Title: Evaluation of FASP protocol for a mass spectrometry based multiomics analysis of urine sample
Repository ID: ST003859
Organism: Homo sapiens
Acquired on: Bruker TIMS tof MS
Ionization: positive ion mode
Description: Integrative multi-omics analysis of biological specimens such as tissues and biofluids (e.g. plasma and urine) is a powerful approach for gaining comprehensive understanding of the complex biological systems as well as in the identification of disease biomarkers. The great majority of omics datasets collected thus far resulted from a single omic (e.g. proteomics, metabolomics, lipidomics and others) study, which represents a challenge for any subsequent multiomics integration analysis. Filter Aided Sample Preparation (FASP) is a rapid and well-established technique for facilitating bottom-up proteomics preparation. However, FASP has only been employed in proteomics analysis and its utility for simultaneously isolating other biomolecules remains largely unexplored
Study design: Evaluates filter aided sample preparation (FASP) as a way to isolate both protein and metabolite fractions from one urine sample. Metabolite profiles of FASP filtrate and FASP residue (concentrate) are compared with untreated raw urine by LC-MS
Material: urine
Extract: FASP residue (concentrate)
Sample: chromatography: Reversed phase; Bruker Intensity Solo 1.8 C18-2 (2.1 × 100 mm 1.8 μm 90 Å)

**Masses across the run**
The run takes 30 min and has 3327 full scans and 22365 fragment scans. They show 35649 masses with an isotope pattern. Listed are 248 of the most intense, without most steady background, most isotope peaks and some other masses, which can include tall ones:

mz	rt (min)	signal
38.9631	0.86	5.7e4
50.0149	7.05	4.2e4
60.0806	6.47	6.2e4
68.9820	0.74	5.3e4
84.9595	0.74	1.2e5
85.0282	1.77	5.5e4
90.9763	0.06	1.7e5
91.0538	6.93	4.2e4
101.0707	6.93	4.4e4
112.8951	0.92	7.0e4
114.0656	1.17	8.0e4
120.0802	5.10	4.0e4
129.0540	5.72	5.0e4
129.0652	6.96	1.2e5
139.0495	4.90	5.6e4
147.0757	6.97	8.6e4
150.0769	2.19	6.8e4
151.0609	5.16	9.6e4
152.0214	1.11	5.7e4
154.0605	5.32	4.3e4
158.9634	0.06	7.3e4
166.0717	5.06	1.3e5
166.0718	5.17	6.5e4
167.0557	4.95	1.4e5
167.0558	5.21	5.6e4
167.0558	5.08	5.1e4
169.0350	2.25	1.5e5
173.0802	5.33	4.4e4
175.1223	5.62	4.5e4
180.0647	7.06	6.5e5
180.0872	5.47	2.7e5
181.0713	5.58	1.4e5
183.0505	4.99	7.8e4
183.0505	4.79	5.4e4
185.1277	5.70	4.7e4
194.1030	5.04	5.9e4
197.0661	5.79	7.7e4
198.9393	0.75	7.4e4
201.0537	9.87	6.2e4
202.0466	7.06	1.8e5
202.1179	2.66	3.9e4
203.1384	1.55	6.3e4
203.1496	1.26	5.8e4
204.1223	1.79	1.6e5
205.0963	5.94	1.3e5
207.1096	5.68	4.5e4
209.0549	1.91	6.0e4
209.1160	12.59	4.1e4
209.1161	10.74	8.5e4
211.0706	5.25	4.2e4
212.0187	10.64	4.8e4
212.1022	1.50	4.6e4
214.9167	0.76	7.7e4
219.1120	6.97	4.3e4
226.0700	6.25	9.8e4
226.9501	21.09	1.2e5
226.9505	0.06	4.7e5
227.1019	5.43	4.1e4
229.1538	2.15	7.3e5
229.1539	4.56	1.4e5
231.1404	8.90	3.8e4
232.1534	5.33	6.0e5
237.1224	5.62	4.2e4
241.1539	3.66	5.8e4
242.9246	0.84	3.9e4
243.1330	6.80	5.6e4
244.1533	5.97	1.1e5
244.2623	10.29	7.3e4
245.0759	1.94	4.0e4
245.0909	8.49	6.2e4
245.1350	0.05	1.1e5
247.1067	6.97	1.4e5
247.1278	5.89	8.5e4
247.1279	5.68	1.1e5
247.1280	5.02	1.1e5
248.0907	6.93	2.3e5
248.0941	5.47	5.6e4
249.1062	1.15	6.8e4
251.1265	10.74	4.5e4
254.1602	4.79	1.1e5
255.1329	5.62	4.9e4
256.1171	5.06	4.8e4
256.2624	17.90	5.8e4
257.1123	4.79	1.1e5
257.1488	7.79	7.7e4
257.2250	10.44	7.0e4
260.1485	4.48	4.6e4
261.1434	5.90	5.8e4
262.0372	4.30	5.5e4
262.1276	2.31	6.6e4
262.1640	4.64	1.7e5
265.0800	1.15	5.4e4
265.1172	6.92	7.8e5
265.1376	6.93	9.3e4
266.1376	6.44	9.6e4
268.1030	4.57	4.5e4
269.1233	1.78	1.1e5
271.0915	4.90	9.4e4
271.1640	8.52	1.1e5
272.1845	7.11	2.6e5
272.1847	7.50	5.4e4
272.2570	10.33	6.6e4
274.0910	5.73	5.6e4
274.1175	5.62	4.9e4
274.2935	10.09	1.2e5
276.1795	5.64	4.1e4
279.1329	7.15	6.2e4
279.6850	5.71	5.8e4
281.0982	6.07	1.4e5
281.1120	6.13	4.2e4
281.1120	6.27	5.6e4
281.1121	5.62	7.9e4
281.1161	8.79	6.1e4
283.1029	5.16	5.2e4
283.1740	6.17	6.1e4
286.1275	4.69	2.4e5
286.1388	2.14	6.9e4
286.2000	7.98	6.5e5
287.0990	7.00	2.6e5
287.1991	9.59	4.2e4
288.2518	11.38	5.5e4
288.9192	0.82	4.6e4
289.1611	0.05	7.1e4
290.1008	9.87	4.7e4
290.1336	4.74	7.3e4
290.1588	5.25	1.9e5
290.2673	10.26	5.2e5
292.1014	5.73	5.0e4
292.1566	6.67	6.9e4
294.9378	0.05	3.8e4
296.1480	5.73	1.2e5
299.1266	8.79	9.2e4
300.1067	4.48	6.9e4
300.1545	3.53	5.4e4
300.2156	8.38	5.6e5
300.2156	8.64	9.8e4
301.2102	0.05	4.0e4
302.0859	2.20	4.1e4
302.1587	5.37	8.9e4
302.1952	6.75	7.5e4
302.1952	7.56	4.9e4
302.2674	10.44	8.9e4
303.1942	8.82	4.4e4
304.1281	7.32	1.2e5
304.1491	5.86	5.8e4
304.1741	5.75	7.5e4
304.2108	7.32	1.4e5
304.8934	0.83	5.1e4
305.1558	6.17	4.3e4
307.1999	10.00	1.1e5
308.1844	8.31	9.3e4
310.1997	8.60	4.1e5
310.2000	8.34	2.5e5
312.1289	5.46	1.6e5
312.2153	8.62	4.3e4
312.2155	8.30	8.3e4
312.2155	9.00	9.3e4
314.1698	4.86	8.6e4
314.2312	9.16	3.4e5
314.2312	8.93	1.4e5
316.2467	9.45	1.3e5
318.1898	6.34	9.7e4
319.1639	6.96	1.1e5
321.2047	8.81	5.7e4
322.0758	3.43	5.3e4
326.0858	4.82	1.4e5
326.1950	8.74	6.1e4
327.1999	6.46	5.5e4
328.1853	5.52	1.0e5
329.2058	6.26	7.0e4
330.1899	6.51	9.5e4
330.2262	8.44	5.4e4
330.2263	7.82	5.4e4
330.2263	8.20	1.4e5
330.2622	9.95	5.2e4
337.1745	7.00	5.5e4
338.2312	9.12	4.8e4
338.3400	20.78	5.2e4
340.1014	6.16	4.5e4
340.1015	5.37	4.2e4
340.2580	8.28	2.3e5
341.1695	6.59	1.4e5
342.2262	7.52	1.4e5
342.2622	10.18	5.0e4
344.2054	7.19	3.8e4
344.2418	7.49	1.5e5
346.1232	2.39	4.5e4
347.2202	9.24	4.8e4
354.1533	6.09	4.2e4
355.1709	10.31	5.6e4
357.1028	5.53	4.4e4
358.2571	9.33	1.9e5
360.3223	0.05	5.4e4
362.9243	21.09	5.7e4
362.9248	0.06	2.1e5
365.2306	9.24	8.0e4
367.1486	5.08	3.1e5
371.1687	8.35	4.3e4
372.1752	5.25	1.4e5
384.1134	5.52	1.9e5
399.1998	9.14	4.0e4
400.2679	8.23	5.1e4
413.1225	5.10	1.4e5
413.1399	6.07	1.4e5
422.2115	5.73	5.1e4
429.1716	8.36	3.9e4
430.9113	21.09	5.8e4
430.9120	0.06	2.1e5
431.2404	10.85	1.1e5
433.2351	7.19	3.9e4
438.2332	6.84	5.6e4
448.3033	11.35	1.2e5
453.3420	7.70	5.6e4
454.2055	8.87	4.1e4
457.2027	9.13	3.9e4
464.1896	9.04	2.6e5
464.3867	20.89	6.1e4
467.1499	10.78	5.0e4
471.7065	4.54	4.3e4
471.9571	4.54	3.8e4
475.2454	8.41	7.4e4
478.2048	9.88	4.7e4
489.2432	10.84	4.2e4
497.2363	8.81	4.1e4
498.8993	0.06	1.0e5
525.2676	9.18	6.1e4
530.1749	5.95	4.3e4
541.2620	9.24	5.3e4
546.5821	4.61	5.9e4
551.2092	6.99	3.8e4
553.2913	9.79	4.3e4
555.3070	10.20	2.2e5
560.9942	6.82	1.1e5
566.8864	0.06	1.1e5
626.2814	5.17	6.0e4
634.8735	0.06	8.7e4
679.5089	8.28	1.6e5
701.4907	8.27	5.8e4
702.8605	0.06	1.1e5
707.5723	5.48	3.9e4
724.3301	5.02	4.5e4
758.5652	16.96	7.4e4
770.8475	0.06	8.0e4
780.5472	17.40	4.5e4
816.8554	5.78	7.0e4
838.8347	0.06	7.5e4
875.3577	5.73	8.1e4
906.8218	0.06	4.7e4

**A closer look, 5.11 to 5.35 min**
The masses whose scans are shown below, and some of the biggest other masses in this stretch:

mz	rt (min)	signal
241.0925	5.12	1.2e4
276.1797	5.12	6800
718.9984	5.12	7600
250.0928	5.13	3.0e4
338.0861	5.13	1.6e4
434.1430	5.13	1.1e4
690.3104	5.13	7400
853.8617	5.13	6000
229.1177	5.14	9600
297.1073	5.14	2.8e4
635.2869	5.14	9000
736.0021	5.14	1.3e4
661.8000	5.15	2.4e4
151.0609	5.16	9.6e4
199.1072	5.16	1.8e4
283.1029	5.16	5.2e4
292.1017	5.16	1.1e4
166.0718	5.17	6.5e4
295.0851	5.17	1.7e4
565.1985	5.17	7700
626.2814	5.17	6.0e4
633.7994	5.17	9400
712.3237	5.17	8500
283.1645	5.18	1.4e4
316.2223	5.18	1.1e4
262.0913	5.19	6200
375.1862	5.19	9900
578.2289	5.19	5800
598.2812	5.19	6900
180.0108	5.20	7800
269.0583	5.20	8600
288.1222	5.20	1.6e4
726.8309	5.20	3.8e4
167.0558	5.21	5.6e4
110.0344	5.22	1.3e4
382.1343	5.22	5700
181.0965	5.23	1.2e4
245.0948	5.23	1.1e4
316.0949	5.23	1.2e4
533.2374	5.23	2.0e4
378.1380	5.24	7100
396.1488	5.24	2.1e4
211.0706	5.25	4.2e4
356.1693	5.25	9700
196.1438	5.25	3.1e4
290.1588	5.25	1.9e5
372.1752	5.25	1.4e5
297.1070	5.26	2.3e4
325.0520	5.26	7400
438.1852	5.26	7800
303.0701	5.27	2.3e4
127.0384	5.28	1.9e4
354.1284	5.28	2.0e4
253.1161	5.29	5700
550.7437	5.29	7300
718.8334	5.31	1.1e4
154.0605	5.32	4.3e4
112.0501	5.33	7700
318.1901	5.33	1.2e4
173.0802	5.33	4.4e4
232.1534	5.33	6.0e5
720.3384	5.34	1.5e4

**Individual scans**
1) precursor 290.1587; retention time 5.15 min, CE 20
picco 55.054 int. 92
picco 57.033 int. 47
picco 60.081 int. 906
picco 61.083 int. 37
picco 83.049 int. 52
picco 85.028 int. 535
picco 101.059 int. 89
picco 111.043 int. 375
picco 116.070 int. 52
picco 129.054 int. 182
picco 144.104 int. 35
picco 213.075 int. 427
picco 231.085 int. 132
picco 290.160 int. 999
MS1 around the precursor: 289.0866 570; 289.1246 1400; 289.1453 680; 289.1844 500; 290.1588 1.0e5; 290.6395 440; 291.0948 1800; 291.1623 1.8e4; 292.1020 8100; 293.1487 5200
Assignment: CAR 6:1;O2, C13H23NO6, [M+H]+ (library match). (acylcarnitine).
Assigned peaks:
  290.160 = C13H24NO6+ precursor
  231.085 = C10H15O6+ (loss of C3H9N)
  213.075 = C10H13O5+
  129.054 = C6H9O3+
  111.043 = C6H7O2+
  101.059 = C5H9O2+
  85.028 = C4H5O2+
  83.049 = C5H7O+
  60.081 = C3H10N+
  57.033 = C3H5O+
  55.054 = C4H7+

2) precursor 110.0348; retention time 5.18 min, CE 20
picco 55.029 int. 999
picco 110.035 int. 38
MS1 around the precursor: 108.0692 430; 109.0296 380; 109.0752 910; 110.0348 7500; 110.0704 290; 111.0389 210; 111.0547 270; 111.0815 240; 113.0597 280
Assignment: The ion is C4H4N3O+. May be an in-source fragment.
Assigned peaks:
  110.035 = C4H4N3O+ precursor
  55.029 = C2H3N2+ (loss of C2HNO)

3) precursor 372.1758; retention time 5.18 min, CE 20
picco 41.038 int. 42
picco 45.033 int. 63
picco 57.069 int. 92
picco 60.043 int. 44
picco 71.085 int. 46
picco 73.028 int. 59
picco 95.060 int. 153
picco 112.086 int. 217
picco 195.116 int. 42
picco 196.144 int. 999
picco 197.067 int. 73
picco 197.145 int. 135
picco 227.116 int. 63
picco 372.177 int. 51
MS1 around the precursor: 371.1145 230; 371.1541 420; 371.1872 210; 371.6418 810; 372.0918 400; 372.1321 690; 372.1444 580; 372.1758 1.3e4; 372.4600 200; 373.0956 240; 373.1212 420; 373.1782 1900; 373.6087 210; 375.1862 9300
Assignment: Neutral losses: C6H8O6 to 196.144. Low-mass fragments fit 112.086 C5H10N3+, 95.060 C5H7N2+, 73.028 C3H5O2+, 57.069 C4H9+, 45.033 C2H5O+.

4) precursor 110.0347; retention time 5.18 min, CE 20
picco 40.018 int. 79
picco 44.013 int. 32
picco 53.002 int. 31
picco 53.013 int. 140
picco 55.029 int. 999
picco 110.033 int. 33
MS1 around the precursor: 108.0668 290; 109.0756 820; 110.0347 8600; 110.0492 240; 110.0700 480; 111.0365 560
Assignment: The ion is C4H4N3O+. May be an in-source fragment.
Assigned peaks:
  55.029 = C2H3N2+ (loss of C2HNO)
  53.013 = C2HN2+ (loss of C2H3NO)
  40.018 = C2H2N+ (loss of C2H2N2O)

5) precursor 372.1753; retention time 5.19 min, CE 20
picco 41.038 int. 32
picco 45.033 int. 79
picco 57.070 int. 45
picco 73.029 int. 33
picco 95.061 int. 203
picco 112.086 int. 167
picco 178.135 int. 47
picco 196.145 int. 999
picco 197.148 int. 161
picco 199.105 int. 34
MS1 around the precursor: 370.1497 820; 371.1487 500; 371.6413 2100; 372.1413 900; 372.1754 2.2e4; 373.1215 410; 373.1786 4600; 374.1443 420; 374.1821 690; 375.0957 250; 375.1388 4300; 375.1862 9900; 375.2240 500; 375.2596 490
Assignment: Neutral losses: C6H8O6 to 196.145. Low-mass fragments fit 112.086 C5H10N3+, 95.061 C5H7N2+, 45.033 C2H5O+. Candidate ion formulas, none certain: C16H26N3O7+ 0.26.

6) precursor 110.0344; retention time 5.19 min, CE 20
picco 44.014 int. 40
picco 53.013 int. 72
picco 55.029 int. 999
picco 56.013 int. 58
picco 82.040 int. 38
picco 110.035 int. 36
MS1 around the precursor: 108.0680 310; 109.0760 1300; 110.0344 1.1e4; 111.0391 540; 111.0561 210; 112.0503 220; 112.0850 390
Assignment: The ion is C4H4N3O+. May be an in-source fragment.
Assigned peaks:
  110.035 = C4H4N3O+ precursor
  56.013 = C2H2NO+ (loss of C2H2N2)
  55.029 = C2H3N2+ (loss of C2HNO)
  53.013 = C2HN2+ (loss of C2H3NO)
  44.014 = CH2NO+ (loss of C3H2N2)

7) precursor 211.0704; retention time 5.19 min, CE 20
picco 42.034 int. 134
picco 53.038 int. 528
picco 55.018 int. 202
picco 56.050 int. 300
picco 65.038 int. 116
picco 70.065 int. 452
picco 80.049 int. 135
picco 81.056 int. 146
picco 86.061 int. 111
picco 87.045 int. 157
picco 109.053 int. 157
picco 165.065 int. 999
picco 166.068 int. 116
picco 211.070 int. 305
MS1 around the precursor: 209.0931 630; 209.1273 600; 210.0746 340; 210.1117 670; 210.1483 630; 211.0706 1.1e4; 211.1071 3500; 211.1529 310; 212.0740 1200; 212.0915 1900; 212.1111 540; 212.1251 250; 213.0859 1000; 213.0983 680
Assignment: The ion is C9H11N2O4+. Class: Carboxylic acids and derivatives.
Assigned peaks:
  211.070 = C9H11N2O4+ precursor
  165.065 = C8H9N2O2+ (loss of CH2O2)
  87.045 = C4H7O2+
  86.061 = C4H8NO+
  80.049 = C5H6N+
  70.065 = C4H8N+
  65.038 = C5H5+
  56.050 = C3H6N+
  55.018 = C3H3O+
  53.038 = C4H5+
  42.034 = C2H4N+

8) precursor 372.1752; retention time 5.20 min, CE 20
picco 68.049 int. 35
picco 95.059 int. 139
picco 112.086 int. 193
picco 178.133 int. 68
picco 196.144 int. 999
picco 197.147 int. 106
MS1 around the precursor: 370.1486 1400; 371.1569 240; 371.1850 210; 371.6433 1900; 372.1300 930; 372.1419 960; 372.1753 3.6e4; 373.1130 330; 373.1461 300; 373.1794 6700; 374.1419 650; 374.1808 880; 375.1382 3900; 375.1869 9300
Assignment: Neutral losses: C6H8O6 to 196.144. Candidate ion formulas, none certain: C16H26N3O7+ 0.51. Under C16H26N3O7+: assigned product ions: 196.144 C10H18N3O+, 178.133 C10H16N3+, 112.086 C5H10N3+, 95.059 C5H7N2+.

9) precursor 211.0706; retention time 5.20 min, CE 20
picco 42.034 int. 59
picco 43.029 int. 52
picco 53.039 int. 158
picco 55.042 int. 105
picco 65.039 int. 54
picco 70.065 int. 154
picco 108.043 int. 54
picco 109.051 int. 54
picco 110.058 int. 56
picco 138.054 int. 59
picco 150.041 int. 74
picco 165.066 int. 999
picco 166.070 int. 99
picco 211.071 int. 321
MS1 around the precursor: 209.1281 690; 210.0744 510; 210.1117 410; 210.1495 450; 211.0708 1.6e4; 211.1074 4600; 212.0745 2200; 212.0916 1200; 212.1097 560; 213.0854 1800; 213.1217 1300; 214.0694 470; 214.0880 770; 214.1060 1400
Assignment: C9H11N2O4+; most likely C9H10N2O4 as [M+H]+. No structure assigned. Class: Carboxylic acids and derivatives. A better scan would help confirm this.
Assigned peaks:
  211.071 = C9H11N2O4+ precursor
  165.066 = C8H9N2O2+ (loss of CH2O2)
  138.054 = C7H8NO2+ (loss of C2H3NO2)
  108.043 = C6H6NO+
  70.065 = C4H8N+
  65.039 = C5H5+
  53.039 = C4H5+
  42.034 = C2H4N+

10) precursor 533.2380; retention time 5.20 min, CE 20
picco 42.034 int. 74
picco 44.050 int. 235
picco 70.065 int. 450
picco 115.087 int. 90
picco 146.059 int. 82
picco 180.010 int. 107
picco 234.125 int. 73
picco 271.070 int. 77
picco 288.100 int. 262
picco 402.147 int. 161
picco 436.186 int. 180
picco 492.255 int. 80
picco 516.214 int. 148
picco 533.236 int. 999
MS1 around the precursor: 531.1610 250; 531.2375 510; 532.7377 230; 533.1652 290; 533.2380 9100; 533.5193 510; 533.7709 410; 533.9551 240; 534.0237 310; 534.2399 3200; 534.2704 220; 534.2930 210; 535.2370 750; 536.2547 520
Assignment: Low-mass fragments fit 70.065 C4H8N+, 44.050 C2H6N+, 42.034 C2H4N+.

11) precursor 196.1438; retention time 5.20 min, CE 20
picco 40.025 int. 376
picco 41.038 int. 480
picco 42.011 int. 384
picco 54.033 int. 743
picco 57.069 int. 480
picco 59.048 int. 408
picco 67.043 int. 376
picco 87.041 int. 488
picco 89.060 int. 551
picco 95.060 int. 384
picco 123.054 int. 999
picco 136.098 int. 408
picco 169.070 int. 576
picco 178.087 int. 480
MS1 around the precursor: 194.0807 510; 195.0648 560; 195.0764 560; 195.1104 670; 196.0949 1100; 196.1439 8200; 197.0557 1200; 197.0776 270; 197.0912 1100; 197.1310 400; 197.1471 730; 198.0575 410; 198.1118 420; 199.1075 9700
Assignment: Low-mass fragments fit 95.060 C5H7N2+, 57.069 C4H9+, 54.033 C3H4N+, 41.038 C3H5+.

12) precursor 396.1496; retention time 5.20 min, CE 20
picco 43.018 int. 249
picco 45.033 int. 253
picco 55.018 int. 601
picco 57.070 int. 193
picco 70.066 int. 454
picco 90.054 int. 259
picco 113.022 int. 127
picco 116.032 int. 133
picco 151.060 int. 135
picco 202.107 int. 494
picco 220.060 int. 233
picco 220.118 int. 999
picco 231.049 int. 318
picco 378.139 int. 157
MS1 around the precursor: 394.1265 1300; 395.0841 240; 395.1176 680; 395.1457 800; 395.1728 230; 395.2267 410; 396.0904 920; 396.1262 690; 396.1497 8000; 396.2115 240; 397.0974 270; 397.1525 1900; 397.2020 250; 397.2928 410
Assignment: Best ion formula, uncertain: C15H26NO11+. A better scan would help confirm this.
Assigned peaks:
  378.139 = C15H24NO10+ (loss of H2O)
  231.049 = C9H11O7+
  220.118 = C9H18NO5+
  202.107 = C9H16NO4+
  151.060 = C5H11O5+
  113.022 = C5H5O3+
  90.054 = C3H8NO2+
  70.066 = C4H8N+
  57.070 = C4H9+
  55.018 = C3H3O+
  45.033 = C2H5O+
  43.018 = C2H3O+

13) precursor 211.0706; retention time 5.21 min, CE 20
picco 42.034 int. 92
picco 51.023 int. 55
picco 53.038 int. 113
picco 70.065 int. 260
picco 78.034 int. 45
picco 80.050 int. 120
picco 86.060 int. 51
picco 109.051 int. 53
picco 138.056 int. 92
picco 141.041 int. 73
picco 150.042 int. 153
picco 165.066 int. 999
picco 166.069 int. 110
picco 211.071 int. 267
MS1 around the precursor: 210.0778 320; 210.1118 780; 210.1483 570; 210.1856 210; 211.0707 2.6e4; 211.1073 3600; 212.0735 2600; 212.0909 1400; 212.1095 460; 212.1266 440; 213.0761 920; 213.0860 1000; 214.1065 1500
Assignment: C9H11N2O4+; most likely C9H10N2O4 as [M+H]+. No structure assigned. Class: Carboxylic acids and derivatives. A better scan would help confirm this.
Assigned peaks:
  211.071 = C9H11N2O4+ precursor
  165.066 = C8H9N2O2+ (loss of CH2O2)
  150.042 = C7H6N2O2+•
  86.060 = C4H8NO+
  78.034 = C5H4N+
  70.065 = C4H8N+
  53.038 = C4H5+
  51.023 = C4H3+
  42.034 = C2H4N+

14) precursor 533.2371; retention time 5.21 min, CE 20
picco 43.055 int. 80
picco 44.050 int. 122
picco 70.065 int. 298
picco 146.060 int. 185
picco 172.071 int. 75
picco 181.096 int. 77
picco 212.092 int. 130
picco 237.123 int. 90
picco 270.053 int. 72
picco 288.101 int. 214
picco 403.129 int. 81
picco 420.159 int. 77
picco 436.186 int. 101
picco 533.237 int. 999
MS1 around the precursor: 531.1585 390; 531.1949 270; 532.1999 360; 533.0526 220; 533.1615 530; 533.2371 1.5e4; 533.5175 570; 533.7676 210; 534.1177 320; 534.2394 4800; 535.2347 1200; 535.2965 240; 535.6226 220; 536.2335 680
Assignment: Low-mass fragments fit 172.071 C6H10N3O3+, 70.065 C4H8N+, 44.050 C2H6N+.

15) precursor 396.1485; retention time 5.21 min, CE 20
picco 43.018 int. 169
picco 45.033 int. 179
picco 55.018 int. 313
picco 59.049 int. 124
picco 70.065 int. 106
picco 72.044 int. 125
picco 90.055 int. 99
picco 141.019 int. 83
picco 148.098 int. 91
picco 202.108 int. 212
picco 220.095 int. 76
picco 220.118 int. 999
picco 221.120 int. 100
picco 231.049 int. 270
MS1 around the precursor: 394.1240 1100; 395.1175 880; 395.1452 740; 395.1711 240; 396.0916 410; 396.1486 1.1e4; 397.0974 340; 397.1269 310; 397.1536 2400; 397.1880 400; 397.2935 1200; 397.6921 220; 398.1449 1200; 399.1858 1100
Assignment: Best ion formula, uncertain: C15H26NO11+. A better scan would help confirm this.
Assigned peaks:
  231.049 = C9H11O7+
  220.118 = C9H18NO5+
  220.095 = C12H14NO3+
  90.055 = C3H8NO2+
  72.044 = C3H6NO+
  70.065 = C4H8N+
  59.049 = C3H7O+
  55.018 = C3H3O+
  45.033 = C2H5O+
  43.018 = C2H3O+

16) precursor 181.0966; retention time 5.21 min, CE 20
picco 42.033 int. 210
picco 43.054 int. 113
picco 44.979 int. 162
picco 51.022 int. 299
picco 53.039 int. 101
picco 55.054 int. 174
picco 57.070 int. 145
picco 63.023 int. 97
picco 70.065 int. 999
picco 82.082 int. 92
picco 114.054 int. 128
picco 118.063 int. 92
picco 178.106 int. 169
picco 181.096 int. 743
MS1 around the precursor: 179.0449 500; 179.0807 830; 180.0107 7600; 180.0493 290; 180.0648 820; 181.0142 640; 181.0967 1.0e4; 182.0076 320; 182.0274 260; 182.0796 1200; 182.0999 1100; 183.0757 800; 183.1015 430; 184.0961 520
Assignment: Best ion formula, uncertain: C9H13N2O2+.
Assigned peaks:
  181.096 = C9H13N2O2+ precursor
  114.054 = C5H8NO2+ (loss of C4H5N)
  70.065 = C4H8N+
  63.023 = C5H3+
  57.070 = C4H9+
  55.054 = C4H7+
  53.039 = C4H5+
  51.022 = C4H3+
  43.054 = C3H7+
  42.033 = C2H4N+

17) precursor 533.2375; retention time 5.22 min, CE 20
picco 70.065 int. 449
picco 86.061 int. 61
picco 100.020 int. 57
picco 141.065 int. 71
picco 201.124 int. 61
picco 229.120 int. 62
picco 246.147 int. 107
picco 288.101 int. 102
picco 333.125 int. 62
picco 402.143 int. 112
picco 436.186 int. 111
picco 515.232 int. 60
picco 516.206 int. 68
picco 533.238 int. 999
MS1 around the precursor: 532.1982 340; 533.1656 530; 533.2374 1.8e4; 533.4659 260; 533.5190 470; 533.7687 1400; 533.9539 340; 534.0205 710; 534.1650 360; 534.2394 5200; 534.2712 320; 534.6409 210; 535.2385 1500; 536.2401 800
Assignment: Low-mass fragments fit 141.065 C6H9N2O2+, 70.065 C4H8N+.

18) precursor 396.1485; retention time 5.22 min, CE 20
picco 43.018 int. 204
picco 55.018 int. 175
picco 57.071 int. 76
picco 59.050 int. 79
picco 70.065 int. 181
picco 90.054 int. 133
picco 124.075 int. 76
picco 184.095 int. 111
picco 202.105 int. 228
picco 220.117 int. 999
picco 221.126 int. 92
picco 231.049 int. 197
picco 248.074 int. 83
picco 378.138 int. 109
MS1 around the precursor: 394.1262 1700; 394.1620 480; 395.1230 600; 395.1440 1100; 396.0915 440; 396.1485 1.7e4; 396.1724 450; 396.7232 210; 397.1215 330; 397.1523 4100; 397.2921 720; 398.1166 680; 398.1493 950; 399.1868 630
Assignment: Best ion formula, uncertain: C15H26NO11+.
Assigned peaks:
  378.138 = C15H24NO10+ (loss of H2O)
  231.049 = C9H11O7+
  220.117 = C9H18NO5+
  184.095 = C9H14NO3+
  124.075 = C7H10NO+
  90.054 = C3H8NO2+
  70.065 = C4H8N+
  59.050 = C3H7O+
  57.071 = C4H9+
  55.018 = C3H3O+
  43.018 = C2H3O+

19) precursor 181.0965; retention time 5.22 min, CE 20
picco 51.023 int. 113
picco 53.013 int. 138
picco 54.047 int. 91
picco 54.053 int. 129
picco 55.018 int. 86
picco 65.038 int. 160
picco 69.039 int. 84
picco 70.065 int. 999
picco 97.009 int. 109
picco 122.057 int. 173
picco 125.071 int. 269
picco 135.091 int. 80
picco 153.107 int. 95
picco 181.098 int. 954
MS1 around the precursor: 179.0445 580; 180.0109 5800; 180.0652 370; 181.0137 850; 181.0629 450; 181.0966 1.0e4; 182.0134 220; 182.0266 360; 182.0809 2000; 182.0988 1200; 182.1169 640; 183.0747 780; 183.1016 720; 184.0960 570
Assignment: The ion is C9H13N2O2+.
Assigned peaks:
  181.098 = C9H13N2O2+ precursor
  135.091 = C8H11N2+ (loss of CH2O2)
  125.071 = C6H9N2O+ (loss of C3H4O)
  70.065 = C4H8N+
  65.038 = C5H5+
  55.018 = C3H3O+
  53.013 = C2HN2+
  51.023 = C4H3+

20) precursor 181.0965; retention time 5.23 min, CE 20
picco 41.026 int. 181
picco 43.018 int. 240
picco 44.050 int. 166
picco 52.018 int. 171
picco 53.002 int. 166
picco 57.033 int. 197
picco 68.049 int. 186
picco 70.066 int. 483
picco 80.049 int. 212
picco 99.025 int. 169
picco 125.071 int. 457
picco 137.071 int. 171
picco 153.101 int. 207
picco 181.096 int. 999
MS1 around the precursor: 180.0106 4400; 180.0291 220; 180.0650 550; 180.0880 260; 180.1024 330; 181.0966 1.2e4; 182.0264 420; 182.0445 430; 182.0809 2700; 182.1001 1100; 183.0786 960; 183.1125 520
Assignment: Best ion formula, uncertain: C9H13N2O2+.
Assigned peaks:
  181.096 = C9H13N2O2+ precursor
  153.101 = C8H13N2O+ (loss of CO)
  137.071 = C7H9N2O+ (loss of C2H4O)
  125.071 = C6H9N2O+ (loss of C3H4O)
  80.049 = C5H6N+
  70.066 = C4H8N+
  68.049 = C4H6N+
  57.033 = C3H5O+
  53.002 = C3HO+
  52.018 = C3H2N+
  44.050 = C2H6N+
  43.018 = C2H3O+

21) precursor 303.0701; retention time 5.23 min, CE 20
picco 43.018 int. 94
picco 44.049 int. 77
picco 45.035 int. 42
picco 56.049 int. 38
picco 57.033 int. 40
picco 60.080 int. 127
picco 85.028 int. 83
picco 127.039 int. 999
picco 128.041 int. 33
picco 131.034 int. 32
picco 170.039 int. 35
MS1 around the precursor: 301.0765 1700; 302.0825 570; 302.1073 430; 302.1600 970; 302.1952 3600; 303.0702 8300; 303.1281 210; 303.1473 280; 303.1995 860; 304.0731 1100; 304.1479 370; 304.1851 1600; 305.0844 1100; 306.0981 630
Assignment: C12H15O9+; most likely C12H14O9 as [M+H]+. No structure assigned. Class: Organooxygen compounds.
Assigned peaks:
  127.039 = C6H7O3+
  85.028 = C4H5O2+
  57.033 = C3H5O+
  43.018 = C2H3O+

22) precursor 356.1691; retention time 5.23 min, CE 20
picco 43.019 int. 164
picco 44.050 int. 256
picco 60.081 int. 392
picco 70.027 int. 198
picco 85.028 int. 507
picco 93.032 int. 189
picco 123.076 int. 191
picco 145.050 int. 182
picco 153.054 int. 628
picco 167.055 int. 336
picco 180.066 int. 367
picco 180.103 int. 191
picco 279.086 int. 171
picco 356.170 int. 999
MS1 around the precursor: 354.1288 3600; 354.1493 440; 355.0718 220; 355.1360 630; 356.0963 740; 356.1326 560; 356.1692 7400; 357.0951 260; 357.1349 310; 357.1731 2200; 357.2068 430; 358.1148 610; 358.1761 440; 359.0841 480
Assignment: Best ion formula, uncertain: C17H26NO7+. A better scan would help confirm this.
Assigned peaks:
  356.170 = C17H26NO7+ precursor
  180.066 = C9H10NO3+
  167.055 = C5H11O6+
  153.054 = C8H9O3+
  145.050 = C6H9O4+
  85.028 = C4H5O2+
  60.081 = C3H10N+
  44.050 = C2H6N+

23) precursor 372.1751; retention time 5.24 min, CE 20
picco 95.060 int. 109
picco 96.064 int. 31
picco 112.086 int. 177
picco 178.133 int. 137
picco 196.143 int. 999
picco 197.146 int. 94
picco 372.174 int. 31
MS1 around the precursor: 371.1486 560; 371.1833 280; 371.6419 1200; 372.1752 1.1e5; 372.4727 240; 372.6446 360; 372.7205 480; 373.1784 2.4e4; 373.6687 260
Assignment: Neutral losses: C6H8O6 to 196.143. Candidate ion formulas, none certain: C16H26N3O7+ 0.71. Under C16H26N3O7+: fragments: 196.143 C10H18N3O+, 178.133 C10H16N3+, 112.086 C5H10N3+, 95.060 C5H7N2+.

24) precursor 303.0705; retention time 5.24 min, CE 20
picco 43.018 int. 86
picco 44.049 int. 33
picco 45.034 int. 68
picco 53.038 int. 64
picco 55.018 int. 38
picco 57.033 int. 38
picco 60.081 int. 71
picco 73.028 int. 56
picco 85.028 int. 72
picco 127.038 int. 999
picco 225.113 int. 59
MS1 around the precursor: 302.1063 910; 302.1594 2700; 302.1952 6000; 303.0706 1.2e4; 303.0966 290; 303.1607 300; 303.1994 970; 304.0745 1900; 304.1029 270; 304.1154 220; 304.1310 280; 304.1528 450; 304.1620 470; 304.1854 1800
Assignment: C12H15O9+; most likely C12H14O9 as [M+H]+. No structure assigned. Class: Organooxygen compounds.
Assigned peaks:
  127.038 = C6H7O3+
  85.028 = C4H5O2+
  73.028 = C3H5O2+
  53.038 = C4H5+
  45.034 = C2H5O+
  43.018 = C2H3O+

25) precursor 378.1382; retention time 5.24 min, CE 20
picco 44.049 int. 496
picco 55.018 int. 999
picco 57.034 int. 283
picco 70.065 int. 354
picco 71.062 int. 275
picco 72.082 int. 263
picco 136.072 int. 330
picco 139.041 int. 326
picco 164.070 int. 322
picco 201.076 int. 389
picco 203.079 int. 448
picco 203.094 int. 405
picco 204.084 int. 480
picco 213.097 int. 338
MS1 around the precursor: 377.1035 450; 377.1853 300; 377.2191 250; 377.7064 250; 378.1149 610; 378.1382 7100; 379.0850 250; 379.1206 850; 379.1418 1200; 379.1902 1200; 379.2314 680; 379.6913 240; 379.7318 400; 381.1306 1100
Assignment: Elutes with scan 12, whose fragments include this mass, so it may be a piece formed before the scan. Going by this scan only: Best ion formula, uncertain: C15H24NO10+. This ion alone may not settle the call.
Assigned peaks:
  213.097 = C7H17O7+
  203.094 = C12H13NO2+•
  201.076 = C9H13O5+
  164.070 = C9H10NO2+
  70.065 = C4H8N+
  55.018 = C3H3O+
  44.049 = C2H6N+

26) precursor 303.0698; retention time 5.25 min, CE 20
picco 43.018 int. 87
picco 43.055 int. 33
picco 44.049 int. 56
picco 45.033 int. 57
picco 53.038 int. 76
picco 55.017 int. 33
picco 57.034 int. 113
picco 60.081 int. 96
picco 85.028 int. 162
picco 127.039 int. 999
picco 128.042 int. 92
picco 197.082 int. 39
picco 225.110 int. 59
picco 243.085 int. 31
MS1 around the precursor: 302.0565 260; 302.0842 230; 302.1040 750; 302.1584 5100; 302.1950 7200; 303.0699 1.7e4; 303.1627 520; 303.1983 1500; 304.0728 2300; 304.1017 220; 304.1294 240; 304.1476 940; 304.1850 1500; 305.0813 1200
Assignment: C12H15O9+; most likely C12H14O9 as [M+H]+. No structure assigned. Class: Organooxygen compounds.
Assigned peaks:
  127.039 = C6H7O3+
  85.028 = C4H5O2+
  57.034 = C3H5O+
  53.038 = C4H5+
  45.033 = C2H5O+
  43.018 = C2H3O+

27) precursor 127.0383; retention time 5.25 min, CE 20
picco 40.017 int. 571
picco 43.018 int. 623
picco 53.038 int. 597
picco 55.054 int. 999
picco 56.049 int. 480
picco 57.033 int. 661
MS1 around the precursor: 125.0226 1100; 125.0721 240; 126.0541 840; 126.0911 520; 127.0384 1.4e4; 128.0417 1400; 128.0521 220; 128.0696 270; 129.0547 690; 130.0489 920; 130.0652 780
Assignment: Elutes with scan 21, whose fragments include this mass, so it may be a piece broken off in the ion source. Without that clue: The ion is C6H7O3+.
Assigned peaks:
  57.033 = C3H5O+ (loss of C3H2O2)
  55.054 = C4H7+ (loss of C2O3)
  53.038 = C4H5+ (loss of C2H2O3)
  43.018 = C2H3O+ (loss of C4H4O2)

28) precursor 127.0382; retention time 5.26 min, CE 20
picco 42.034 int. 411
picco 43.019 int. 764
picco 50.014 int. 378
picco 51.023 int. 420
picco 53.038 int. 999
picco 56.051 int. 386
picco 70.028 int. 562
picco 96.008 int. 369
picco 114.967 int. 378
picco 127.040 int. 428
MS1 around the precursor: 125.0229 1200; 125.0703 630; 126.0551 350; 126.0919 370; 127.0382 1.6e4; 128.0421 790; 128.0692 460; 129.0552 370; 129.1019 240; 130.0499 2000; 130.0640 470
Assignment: Comes out with scan 21, which has this ion among its fragments, so it may be a piece broken off in the ion source. Going by this scan only: The ion is C6H7O3+.

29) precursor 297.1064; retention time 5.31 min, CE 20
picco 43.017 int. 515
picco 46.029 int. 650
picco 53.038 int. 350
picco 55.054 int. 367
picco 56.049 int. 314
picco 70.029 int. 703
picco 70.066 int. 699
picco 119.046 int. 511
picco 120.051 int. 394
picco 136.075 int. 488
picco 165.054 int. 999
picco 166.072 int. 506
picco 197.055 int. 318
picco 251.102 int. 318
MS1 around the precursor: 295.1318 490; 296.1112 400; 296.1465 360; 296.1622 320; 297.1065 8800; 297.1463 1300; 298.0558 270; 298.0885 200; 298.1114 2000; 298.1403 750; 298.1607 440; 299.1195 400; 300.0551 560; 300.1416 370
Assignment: [M+H]+ of C13H16N2O6; best candidate, uncertain: NC(CC(=O)NC(Cc1ccc(O)cc1)C(=O)O)C(=O)O. A better scan would help confirm this.
Assigned peaks:
  251.102 = C12H15N2O4+ (loss of CH2O2)
  197.055 = C8H9N2O4+
  165.054 = C9H9O3+
  136.075 = C8H10NO+
  70.066 = C4H8N+
  70.029 = C3H4NO+
  56.049 = C3H6N+
  55.054 = C4H7+
  53.038 = C4H5+
  46.029 = CH4NO+
  43.017 = C2H3O+
Candidates for C13H16N2O6 [M+H]+, with the chance of each:
  NC(CC(=O)NC(Cc1ccc(O)cc1)C(=O)O)C(=O)O 0.57
  Aspartyltyrosine, NC(CC(=O)O)C(=O)NC(Cc1ccc(O)cc1)C(=O)O 0.08
  other 0.35

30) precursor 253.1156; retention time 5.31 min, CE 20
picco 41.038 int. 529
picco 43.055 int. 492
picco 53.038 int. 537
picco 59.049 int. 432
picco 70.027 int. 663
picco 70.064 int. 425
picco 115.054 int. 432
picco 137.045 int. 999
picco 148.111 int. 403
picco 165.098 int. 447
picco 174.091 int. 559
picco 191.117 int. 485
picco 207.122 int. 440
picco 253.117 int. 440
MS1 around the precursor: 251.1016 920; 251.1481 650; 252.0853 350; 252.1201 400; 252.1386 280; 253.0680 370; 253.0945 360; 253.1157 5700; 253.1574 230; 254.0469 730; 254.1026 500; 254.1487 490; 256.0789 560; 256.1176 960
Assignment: Low-mass fragments fit 148.111 C10H14N+, 70.064 C4H8N+, 59.049 C3H7O+, 53.038 C4H5+, 41.038 C3H5+.

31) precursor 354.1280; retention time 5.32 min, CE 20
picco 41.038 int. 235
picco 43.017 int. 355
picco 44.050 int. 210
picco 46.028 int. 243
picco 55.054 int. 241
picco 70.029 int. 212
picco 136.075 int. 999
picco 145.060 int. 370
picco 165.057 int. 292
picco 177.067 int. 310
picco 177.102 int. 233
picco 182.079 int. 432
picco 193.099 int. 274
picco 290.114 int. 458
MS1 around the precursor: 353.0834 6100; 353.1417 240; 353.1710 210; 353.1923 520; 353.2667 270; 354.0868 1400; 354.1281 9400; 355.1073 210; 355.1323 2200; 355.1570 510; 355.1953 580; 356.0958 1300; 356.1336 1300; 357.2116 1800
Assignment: Best ion formula, uncertain: C15H20N3O7+.
Assigned peaks:
  182.079 = C9H12NO3+
  177.102 = C10H13N2O+
  165.057 = C12H7N+•
  145.060 = C5H9N2O3+
  136.075 = C8H10NO+
  70.029 = C3H4NO+
  55.054 = C4H7+
  46.028 = CH4NO+
  44.050 = C2H6N+
  43.017 = C2H3O+
  41.038 = C3H5+
Candidates for C15H19N3O7 [M+H]+, with the chance of each:
  Asp-Gly-Tyr, NC(CC(=O)O)C(=O)NCC(=O)NC(Cc1ccc(O)cc1)C(=O)O 0.07
  Gly-Asp-Tyr, NCC(=O)NC(CC(=O)O)C(=O)NC(Cc1ccc(O)cc1)C(=O)O 0.04
  CC(NC(=O)C(N)C(=O)O)C(=O)NC(Cc1ccc(O)cc1)C(=O)O (in silico) 0.03
  other 0.86

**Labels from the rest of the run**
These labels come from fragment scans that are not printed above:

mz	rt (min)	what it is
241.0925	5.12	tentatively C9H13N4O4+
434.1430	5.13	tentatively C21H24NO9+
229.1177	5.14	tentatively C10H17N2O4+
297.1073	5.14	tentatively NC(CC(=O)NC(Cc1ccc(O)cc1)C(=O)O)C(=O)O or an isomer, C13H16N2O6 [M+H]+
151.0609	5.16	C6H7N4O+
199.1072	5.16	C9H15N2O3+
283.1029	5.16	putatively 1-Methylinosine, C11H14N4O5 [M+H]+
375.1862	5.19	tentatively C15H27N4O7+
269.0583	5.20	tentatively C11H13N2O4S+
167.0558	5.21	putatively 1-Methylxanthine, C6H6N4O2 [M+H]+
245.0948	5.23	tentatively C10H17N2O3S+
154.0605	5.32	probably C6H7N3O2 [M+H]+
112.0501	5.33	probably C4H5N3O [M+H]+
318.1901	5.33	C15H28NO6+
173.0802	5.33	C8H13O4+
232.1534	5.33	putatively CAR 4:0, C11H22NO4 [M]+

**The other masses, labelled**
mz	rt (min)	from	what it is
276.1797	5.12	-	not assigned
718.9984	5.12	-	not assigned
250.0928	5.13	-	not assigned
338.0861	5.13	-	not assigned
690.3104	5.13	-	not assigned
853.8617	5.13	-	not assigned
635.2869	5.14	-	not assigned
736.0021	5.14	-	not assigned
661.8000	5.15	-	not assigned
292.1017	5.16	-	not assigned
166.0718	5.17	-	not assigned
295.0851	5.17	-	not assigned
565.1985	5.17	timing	probably [2M+H]+ of the molecule that gives 283.1029 (putatively 1-Methylinosine)
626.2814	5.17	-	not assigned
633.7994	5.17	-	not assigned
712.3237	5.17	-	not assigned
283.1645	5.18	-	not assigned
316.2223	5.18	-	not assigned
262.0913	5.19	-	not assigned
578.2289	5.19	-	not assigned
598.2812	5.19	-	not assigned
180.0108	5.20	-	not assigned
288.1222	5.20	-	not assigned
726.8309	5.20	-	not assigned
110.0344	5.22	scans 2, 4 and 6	C4H4N3O+
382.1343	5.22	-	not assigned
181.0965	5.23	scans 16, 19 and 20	tentatively C9H13N2O2+
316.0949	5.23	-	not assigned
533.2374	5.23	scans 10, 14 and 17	not assigned
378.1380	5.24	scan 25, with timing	C15H24NO10+, probably an in-source fragment of the molecule that gives 396.1488 (tentatively C15H26NO11+)
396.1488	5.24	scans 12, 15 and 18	tentatively C15H26NO11+
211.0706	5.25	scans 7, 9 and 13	probably C9H10N2O4 [M+H]+
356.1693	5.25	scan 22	tentatively C17H26NO7+
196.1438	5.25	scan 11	not assigned
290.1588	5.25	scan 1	putatively CAR 6:1;O2, C13H23NO6 [M+H]+
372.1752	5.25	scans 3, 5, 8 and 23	not assigned
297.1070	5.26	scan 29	tentatively NC(CC(=O)NC(Cc1ccc(O)cc1)C(=O)O)C(=O)O, C13H16N2O6 [M+H]+
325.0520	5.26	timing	probably [M+Na]+ of the molecule that gives 303.0701 (C12H14O9)
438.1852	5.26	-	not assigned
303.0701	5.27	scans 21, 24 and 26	probably C12H14O9 [M+H]+
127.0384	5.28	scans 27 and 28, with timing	C6H7O3+, probably an in-source fragment of the molecule that gives 303.0701 (C12H14O9)
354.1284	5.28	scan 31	tentatively C15H20N3O7+
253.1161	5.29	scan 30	not assigned
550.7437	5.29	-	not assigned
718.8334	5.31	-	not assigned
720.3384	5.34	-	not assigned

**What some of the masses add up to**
- At 5.16 min, 2 masses probably come from one molecule, putatively 1-Methylinosine (C11H14N4O5): 283.1029 [M+H]+ and 565.1985 [2M+H]+.
- At 5.27 min, 3 masses probably come from one molecule, C12H14O9: 303.0701 [M+H]+, 325.0520 [M+Na]+ and 127.0384 fragment.